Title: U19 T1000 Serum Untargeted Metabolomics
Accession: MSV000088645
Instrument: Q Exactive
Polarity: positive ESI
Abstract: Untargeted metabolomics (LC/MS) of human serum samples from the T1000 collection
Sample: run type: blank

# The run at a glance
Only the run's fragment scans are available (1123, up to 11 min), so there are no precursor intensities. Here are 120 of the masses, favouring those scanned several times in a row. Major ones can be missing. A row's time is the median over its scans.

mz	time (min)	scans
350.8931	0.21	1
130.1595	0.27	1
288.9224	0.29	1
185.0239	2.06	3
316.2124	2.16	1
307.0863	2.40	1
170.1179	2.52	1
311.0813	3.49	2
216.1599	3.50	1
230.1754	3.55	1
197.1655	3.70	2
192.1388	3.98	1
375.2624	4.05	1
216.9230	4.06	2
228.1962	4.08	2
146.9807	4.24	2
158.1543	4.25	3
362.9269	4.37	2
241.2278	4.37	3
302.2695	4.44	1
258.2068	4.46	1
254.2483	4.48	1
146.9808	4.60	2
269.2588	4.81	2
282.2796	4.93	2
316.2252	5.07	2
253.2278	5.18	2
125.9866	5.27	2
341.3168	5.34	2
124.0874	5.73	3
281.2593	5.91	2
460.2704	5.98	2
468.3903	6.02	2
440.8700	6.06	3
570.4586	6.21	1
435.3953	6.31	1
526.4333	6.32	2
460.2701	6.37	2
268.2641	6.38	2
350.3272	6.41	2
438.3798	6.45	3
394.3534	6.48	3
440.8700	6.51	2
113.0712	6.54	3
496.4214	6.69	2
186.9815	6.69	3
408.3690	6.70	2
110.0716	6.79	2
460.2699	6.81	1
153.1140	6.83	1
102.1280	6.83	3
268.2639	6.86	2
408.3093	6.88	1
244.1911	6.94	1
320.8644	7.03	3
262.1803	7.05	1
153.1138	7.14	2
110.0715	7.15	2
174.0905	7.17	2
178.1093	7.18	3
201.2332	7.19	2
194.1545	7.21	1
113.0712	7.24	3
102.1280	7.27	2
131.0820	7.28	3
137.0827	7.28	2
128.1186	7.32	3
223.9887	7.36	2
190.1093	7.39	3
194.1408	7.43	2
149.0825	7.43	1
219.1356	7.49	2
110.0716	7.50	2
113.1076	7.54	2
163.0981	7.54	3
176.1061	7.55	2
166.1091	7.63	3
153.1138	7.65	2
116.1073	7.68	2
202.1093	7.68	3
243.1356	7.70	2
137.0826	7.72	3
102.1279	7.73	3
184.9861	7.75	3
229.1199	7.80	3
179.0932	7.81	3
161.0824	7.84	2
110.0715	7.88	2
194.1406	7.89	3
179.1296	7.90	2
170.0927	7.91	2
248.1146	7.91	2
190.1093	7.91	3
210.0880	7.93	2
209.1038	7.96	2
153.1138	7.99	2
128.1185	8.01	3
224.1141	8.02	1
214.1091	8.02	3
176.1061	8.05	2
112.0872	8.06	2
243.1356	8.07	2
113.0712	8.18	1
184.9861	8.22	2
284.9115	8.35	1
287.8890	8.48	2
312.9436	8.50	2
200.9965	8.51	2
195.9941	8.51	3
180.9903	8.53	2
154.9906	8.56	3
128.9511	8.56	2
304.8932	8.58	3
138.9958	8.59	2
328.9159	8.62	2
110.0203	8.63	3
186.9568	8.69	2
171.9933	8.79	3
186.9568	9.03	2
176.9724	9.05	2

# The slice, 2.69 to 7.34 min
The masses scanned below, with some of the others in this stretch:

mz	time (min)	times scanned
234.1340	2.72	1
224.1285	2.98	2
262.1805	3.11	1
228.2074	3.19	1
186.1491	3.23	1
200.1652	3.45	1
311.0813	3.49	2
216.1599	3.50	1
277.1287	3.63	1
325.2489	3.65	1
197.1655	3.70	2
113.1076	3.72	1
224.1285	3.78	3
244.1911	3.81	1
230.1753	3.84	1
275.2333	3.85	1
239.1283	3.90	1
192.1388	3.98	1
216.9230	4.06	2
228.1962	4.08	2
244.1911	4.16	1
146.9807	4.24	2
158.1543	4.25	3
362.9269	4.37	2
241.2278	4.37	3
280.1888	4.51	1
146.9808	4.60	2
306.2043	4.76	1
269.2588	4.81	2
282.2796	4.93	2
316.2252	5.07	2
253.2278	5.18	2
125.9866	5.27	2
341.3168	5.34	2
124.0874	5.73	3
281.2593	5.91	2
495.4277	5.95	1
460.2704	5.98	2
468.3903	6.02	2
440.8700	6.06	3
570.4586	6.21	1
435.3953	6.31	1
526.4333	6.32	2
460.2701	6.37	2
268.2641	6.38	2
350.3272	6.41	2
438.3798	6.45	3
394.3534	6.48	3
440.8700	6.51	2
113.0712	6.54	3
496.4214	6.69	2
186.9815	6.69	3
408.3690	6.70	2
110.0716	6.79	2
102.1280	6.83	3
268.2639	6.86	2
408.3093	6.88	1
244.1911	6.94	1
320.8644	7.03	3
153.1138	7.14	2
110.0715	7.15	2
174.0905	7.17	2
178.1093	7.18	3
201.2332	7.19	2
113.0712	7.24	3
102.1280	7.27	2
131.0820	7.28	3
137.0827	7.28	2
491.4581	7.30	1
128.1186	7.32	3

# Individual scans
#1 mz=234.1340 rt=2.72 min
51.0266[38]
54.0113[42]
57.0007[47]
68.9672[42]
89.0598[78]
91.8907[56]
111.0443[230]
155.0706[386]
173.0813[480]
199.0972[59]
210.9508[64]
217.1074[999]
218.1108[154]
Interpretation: The ion is C10H20NO5+.
Annotated peaks: 89.0598 C4H9O2+ | 111.0443 C6H7O2+ | 155.0706 C8H11O3+ | 173.0813 C8H13O4+ loss of C2H7NO | 199.0972 C10H15O4+ loss of H2O + NH3 | 217.1074 C10H17O5+ loss of NH3

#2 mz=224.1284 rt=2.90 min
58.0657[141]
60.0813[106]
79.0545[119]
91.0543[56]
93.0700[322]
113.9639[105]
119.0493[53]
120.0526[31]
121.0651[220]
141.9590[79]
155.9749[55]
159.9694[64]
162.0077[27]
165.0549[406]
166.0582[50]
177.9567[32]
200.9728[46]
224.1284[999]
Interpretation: The ion is C12H18NO3+.
Annotated peaks: 58.0657 C3H8N+ | 60.0813 C3H10N+ | 79.0545 C6H7+ | 91.0543 C7H7+ | 93.0700 C7H9+ | 119.0493 C8H7O+ | 121.0651 C8H9O+ | 165.0549 C9H9O3+ loss of C3H9N | 224.1284 C12H18NO3+ (precursor)

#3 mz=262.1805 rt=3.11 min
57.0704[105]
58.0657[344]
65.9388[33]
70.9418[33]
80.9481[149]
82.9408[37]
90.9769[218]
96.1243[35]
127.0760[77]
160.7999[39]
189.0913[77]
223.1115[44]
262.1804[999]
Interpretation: The ion is C16H24NO2+.
Annotated peaks: 57.0704 C4H9+ | 58.0657 C3H8N+ | 127.0760 C7H11O2+ | 189.0913 C12H13O2+ loss of C4H11N | 262.1804 C16H24NO2+ (precursor)

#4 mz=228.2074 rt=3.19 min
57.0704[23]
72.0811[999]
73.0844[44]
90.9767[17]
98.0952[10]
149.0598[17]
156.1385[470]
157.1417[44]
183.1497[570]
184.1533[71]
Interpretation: The ion is C12H26N3O+.
Annotated peaks: 72.0811 C4H10N+ | 156.1385 C9H18NO+ loss of C3H8N2 | 183.1497 C10H19N2O+ loss of C2H7N

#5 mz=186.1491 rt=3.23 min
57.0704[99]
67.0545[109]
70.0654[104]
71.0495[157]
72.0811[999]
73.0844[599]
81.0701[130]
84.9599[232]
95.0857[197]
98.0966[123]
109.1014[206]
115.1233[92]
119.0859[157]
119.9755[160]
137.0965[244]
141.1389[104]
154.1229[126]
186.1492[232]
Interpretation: The ion is C10H20NO2+.
Annotated peaks: 57.0704 C4H9+ | 67.0545 C5H7+ | 71.0495 C4H7O+ | 81.0701 C6H9+ | 95.0857 C7H11+ loss of C3H9NO2 | 109.1014 C8H13+ loss of C2H7NO2 | 119.0859 C9H11+ | 137.0965 C9H13O+ | 154.1229 C9H16NO+ loss of CH4O | 186.1492 C10H20NO2+ (precursor)

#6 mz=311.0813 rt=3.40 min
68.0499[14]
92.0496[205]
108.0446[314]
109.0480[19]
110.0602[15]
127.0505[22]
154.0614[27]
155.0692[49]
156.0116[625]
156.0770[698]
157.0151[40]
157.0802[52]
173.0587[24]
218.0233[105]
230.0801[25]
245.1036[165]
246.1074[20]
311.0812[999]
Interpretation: Level 2: Sulfadimethoxine | C12H14N4O4S | [M+H]+ | COc1cc(NS(=O)(=O)c2ccc(N)cc2)nc(OC)n1 Could also be Sulfadoxine (COc1ncnc(NS(=O)(=O)c2ccc(N)cc2)c1OC).
Annotated peaks: 92.0496 C6H6N+ | 108.0446 C6H6NO+ | 110.0602 C6H8NO+ | 127.0505 C5H7N2O2+ | 154.0614 C6H8N3O2+ | 156.0116 C6H6NO2S+ | 156.0770 C6H10N3O2+ | 218.0233 C6H8N3O4S+ loss of C6H7N | 245.1036 C12H13N4O2+ loss of H2O2S | 311.0812 C12H15N4O4S+ (precursor)

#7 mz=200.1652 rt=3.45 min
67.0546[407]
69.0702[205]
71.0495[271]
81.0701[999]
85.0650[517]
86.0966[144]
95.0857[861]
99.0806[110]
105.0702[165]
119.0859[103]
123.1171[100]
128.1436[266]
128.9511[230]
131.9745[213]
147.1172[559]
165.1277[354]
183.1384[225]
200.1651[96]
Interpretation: The ion is C11H22NO2+.
Annotated peaks: 67.0546 C5H7+ | 69.0702 C5H9+ | 71.0495 C4H7O+ | 81.0701 C6H9+ | 85.0650 C5H9O+ | 95.0857 C7H11+ | 99.0806 C6H11O+ | 105.0702 C8H9+ | 119.0859 C9H11+ | 123.1171 C9H15+ loss of C2H7NO2 | 147.1172 C11H15+ loss of 2 H2O + NH3 | 165.1277 C11H17O+ loss of H2O + NH3 | 183.1384 C11H19O2+ loss of NH3 | 200.1651 C11H22NO2+ (precursor)

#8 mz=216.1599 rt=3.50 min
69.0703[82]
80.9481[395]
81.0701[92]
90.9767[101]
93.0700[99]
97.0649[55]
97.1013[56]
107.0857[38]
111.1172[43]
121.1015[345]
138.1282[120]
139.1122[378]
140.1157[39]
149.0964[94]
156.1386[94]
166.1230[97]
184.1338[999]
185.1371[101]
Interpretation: Ion C11H22NO3+, likely [M+H]+ of C11H21NO3; structure open.
Annotated peaks: 69.0703 C5H9+ | 81.0701 C6H9+ | 93.0700 C7H9+ | 97.0649 C6H9O+ | 97.1013 C7H13+ | 111.1172 C8H15+ | 121.1015 C9H13+ | 138.1282 C9H16N+ loss of C2H6O3 | 139.1122 C9H15O+ loss of C2H7NO2 | 149.0964 C10H13O+ | 156.1386 C9H18NO+ loss of C2H4O2 | 166.1230 C10H16NO+ | 184.1338 C10H18NO2+ loss of CH4O

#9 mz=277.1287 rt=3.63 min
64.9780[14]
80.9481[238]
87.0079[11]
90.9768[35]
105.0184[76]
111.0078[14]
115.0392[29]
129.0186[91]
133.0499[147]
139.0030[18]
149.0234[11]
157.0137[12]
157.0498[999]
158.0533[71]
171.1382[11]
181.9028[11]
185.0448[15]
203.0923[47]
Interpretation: [M+H]+, C12H20O7, CCOC(=O)CC(O)(CC(=O)OCC)C(=O)OCC, Triethyl citrate [level 2] Stereochemistry is not determined.
Annotated peaks: 87.0079 C3H3O3+ | 105.0184 C3H5O4+ | 111.0078 C5H3O3+ | 115.0392 C5H7O3+ | 129.0186 C5H5O4+ | 133.0499 C5H9O4+ | 157.0498 C7H9O4+ | 203.0923 C9H15O5+ loss of C3H6O2

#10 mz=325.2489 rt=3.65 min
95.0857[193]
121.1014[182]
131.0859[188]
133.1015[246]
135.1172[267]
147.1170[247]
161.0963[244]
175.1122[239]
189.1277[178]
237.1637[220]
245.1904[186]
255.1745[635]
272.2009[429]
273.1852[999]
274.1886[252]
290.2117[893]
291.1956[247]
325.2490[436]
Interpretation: Neutral losses: H2O + NH3 to 290.2117. Small ions: 147.1170 C11H15+, 135.1172 C10H15+, 133.1015 C10H13+, 131.0859 C10H11+, 121.1014 C9H13+, 95.0857 C7H11+. Tentative formulas, best first: C18H33N2O3+, score 0.37. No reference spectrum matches.

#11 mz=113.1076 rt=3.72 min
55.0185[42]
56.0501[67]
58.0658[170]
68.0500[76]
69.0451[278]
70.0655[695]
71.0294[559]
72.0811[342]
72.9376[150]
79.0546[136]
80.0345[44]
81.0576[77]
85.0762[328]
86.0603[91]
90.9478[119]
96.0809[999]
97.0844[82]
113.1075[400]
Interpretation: The ion is C6H13N2+.
Annotated peaks: 56.0501 C3H6N+ loss of C3H7N | 58.0658 C3H8N+ loss of C3H5N | 68.0500 C4H6N+ loss of C2H7N | 69.0451 C3H5N2+ loss of C3H8 | 70.0655 C4H8N+ loss of C2H5N | 72.0811 C4H10N+ loss of C2H3N | 85.0762 C4H9N2+ loss of C2H4 | 96.0809 C6H10N+ loss of NH3 | 113.1075 C6H13N2+ (precursor)

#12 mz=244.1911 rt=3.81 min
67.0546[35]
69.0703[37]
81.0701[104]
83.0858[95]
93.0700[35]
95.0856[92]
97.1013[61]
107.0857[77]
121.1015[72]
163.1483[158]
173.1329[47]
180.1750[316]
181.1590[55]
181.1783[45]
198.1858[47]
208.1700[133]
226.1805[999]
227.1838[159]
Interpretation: Ion C13H26NO3+, likely [M+H]+ of C13H25NO3; structure open.
Structure candidates for C13H25NO3 [M+H]+, most likely first: 13-amino-13-oxotridecanoic acid, NC(=O)CCCCCCCCCCCC(=O)O (in silico): 21% | none of these: 79%
Annotated peaks: 81.0701 C6H9+ | 83.0858 C6H11+ | 95.0856 C7H11+ | 97.1013 C7H13+ | 107.0857 C8H11+ | 121.1015 C9H13+ | 163.1483 C12H19+ | 173.1329 C13H17+ | 180.1750 C12H22N+ loss of CH2O2 + H2O | 181.1590 C12H21O+ loss of CH5NO2 | 198.1858 C12H24NO+ loss of CH2O2 | 208.1700 C13H22NO+ loss of 2 H2O | 226.1805 C13H24NO2+ loss of H2O

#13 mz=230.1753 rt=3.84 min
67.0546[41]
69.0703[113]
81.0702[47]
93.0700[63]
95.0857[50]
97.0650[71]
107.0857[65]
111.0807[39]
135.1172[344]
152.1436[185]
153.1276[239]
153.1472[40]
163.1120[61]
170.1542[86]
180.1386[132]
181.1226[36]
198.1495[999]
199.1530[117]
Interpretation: Ion C12H24NO3+, likely [M+H]+ of C12H23NO3; structure open. Likely class: Fatty Acyls.
Annotated peaks: 67.0546 C5H7+ | 69.0703 C5H9+ | 81.0702 C6H9+ | 93.0700 C7H9+ | 95.0857 C7H11+ | 97.0650 C6H9O+ | 107.0857 C8H11+ | 135.1172 C10H15+ | 152.1436 C10H18N+ loss of C2H6O3 | 153.1276 C10H17O+ loss of C2H7NO2 | 163.1120 C11H15O+ | 170.1542 C10H20NO+ loss of C2H4O2 | 180.1386 C11H18NO+ | 198.1495 C11H20NO2+ loss of CH4O

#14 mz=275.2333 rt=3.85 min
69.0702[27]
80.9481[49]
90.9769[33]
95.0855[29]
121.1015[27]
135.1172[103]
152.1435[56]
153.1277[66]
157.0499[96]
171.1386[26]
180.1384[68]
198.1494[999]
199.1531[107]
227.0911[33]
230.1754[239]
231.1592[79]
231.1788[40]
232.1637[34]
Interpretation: Best ion formula, uncertain: C14H31N2O3+.
Annotated peaks: 135.1172 C10H15+ | 180.1384 C11H18NO+ | 198.1494 C11H20NO2+ | 230.1754 C12H24NO3+ loss of C2H7N

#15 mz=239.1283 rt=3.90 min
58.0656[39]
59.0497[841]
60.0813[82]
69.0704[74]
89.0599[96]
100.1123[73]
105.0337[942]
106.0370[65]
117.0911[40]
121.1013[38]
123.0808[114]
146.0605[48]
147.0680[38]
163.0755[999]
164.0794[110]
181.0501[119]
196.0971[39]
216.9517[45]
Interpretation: Ion C13H19O4+, likely [M+H]+ of C13H18O4; structure open.
Structure candidates for C13H18O4 [M+H]+, most likely first: 2-[2-(2-methoxyethoxy)ethoxy]-1-phenylethanone, COCCOCCOCC(=O)c1ccccc1: 14% | 1-(2-hydroxypropoxy)propan-2-yl benzoate, CC(O)COCC(C)OC(=O)c1ccccc1: 9% | none of these: 77%
Annotated peaks: 59.0497 C3H7O+ | 69.0704 C5H9+ | 89.0599 C4H9O2+ | 105.0337 C7H5O+ | 117.0911 C6H13O2+ | 123.0808 C8H11O+ | 163.0755 C10H11O2+ loss of C3H8O2 | 181.0501 C9H9O4+ loss of C4H10

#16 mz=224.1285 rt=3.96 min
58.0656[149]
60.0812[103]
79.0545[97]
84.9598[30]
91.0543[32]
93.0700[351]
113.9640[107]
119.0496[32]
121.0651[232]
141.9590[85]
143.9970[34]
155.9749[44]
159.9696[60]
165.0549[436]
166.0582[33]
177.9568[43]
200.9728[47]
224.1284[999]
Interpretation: The ion is C12H18NO3+.
Annotated peaks: 58.0656 C3H8N+ | 60.0812 C3H10N+ | 79.0545 C6H7+ | 91.0543 C7H7+ | 93.0700 C7H9+ | 119.0496 C8H7O+ | 121.0651 C8H9O+ | 165.0549 C9H9O3+ loss of C3H9N | 224.1284 C12H18NO3+ (precursor)

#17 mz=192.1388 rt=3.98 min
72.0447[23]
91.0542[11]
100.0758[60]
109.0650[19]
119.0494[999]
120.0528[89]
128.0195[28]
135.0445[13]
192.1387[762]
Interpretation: The ion is C12H18NO+.
Annotated peaks: 100.0758 C5H10NO+ loss of C7H8 | 119.0494 C8H7O+ loss of C4H11N | 192.1387 C12H18NO+ (precursor)

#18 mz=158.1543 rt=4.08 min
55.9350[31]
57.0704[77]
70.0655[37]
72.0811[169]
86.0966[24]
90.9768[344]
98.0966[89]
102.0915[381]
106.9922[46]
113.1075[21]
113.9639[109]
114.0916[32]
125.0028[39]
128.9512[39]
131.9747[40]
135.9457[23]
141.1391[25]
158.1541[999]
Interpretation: Ion C9H20NO+, likely [M+H]+ of C9H19NO; structure open.
Structure candidates for C9H19NO [M+H]+, most likely first: N-(2-methylpropyl)pentanamide, CCCCC(=O)NCC(C)C: 11% | 3-methyl-N-(2-methylpropyl)butanamide, CC(C)CNC(=O)CC(C)C: 8% | N,N-dibutylformamide, CCCCN(C=O)CCCC: 4% | none of these: 77%
Annotated peaks: 57.0704 C4H9+ | 70.0655 C4H8N+ loss of C5H12O | 72.0811 C4H10N+ loss of C5H10O | 86.0966 C5H12N+ loss of C4H8O | 98.0966 C6H12N+ loss of C3H8O | 102.0915 C5H12NO+ loss of C4H8 | 114.0916 C6H12NO+ loss of C3H8 | 158.1541 C9H20NO+ (precursor)

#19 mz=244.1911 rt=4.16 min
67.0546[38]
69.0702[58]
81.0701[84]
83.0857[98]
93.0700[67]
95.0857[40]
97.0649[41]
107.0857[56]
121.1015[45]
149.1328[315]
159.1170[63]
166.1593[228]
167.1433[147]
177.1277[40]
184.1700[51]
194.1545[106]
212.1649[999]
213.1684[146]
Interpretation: Ion C13H26NO3+, likely [M+H]+ of C13H25NO3; structure open.
Annotated peaks: 69.0702 C5H9+ | 81.0701 C6H9+ | 83.0857 C6H11+ | 93.0700 C7H9+ | 95.0857 C7H11+ | 97.0649 C6H9O+ | 107.0857 C8H11+ | 121.1015 C9H13+ | 149.1328 C11H17+ | 159.1170 C12H15+ | 166.1593 C11H20N+ loss of C2H6O3 | 167.1433 C11H19O+ loss of C2H7NO2 | 184.1700 C11H22NO+ loss of C2H4O2 | 194.1545 C12H20NO+ | 212.1649 C12H22NO2+ loss of CH4O

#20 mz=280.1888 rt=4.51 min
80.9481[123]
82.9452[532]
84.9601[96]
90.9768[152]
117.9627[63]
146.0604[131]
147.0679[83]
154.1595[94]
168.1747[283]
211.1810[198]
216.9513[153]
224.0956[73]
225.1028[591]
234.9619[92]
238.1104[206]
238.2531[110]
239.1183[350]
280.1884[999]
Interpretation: Small ions: 168.1747 C11H22N+, 154.1595 C10H20N+. Formula: undetermined. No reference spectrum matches.

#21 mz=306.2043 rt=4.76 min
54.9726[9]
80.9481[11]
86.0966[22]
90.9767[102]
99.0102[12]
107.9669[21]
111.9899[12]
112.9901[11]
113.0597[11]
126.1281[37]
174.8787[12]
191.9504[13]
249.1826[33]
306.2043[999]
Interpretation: The ion is C16H29NNaO3+. Another ion of the same compound would help confirm this.

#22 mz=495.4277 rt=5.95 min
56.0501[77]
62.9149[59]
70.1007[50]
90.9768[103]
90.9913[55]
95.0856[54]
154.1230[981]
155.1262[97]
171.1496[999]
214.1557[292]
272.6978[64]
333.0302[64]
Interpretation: Best ion formula, uncertain: C28H55N4O3+.
Annotated peaks: 56.0501 C3H6N+ | 95.0856 C7H11+ | 154.1230 C9H16NO+ | 171.1496 C9H19N2O+ | 214.1557 C10H20N3O2+

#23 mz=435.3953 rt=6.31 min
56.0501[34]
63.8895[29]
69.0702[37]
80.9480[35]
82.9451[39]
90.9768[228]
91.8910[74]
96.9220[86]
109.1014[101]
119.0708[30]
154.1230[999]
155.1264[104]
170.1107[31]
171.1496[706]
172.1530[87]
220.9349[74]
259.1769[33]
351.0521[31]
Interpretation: Small ions: 171.1496 C9H19N2O+, 154.1230 C9H16NO+, 109.1014 C8H13+. Tentative formulas, best first: C27H51N2O2+, score 0.35. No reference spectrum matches.

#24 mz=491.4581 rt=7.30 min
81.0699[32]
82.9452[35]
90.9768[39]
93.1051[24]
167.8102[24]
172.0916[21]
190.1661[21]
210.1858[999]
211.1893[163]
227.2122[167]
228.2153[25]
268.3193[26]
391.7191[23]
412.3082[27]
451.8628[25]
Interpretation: Tentative formulas, best first: C31H59N2O2+, score 0.39. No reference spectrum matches.

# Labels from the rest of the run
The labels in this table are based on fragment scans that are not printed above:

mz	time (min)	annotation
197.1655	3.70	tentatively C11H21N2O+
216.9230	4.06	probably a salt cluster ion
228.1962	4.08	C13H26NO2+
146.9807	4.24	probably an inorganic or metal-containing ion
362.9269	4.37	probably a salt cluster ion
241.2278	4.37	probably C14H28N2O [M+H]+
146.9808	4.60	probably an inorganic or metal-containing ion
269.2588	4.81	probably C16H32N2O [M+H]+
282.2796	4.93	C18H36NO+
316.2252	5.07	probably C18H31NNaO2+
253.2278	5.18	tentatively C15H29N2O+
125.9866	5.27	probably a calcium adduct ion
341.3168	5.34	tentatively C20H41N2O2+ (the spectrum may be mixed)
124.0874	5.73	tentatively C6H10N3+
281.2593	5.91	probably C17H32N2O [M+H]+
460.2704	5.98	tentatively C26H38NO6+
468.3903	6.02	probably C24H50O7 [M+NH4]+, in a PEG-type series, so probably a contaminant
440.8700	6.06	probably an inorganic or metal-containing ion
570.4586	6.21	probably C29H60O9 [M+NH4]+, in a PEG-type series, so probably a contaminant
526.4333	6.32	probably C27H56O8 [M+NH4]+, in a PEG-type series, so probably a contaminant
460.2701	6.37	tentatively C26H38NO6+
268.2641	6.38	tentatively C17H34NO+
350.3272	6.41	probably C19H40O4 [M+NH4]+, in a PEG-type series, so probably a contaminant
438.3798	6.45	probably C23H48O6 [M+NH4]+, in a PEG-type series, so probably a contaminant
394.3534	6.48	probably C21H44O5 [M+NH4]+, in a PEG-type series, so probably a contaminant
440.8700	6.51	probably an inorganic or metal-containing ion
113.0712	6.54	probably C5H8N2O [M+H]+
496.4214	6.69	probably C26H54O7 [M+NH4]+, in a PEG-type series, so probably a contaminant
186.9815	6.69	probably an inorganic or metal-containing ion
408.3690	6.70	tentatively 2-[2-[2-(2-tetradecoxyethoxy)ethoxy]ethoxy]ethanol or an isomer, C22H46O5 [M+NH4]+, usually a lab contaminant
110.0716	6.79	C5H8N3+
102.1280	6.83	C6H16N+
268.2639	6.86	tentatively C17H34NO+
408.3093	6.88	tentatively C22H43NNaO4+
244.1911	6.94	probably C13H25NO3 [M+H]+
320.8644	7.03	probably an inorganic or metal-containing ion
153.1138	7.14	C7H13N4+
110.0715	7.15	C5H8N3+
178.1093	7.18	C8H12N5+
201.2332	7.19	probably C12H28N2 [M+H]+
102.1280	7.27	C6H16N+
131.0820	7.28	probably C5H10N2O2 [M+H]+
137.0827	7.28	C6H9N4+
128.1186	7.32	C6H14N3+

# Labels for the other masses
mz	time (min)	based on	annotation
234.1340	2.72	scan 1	C10H20NO5+
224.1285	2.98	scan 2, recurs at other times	C12H18NO3+ (perhaps background, or a peak's tail)
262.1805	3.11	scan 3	C16H24NO2+
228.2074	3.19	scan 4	C12H26N3O+
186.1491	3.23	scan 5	C10H20NO2+
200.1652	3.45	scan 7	C11H22NO2+
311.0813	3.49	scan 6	putatively Sulfadimethoxine or an isomer, C12H14N4O4S [M+H]+, often an added standard
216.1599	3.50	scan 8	probably C11H21NO3 [M+H]+
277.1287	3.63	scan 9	putatively Triethyl citrate, C12H20O7 [M+H]+, usually a lab contaminant
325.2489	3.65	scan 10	unassigned
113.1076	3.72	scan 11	C6H13N2+
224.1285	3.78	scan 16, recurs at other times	C12H18NO3+ (perhaps background, or a peak's tail)
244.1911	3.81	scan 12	probably C13H25NO3 [M+H]+
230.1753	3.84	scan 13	probably C12H23NO3 [M+H]+
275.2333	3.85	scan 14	tentatively C14H31N2O3+
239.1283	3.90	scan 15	probably C13H18O4 [M+H]+
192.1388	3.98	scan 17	C12H18NO+
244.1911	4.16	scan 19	probably C13H25NO3 [M+H]+
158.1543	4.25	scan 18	probably C9H19NO [M+H]+
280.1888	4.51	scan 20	unassigned
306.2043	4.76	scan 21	probably C16H29NNaO3+
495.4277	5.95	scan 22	tentatively C28H55N4O3+
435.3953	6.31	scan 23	unassigned
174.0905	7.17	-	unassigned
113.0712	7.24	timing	probably [M+H-H2O]+ of the molecule that gives 131.0820 (C5H10N2O2)
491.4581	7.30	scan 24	unassigned

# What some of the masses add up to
- At 7.28 min, 2 masses probably come from one molecule, C5H10N2O2: 131.0820 [M+H]+ and 113.0712 [M+H-H2O]+.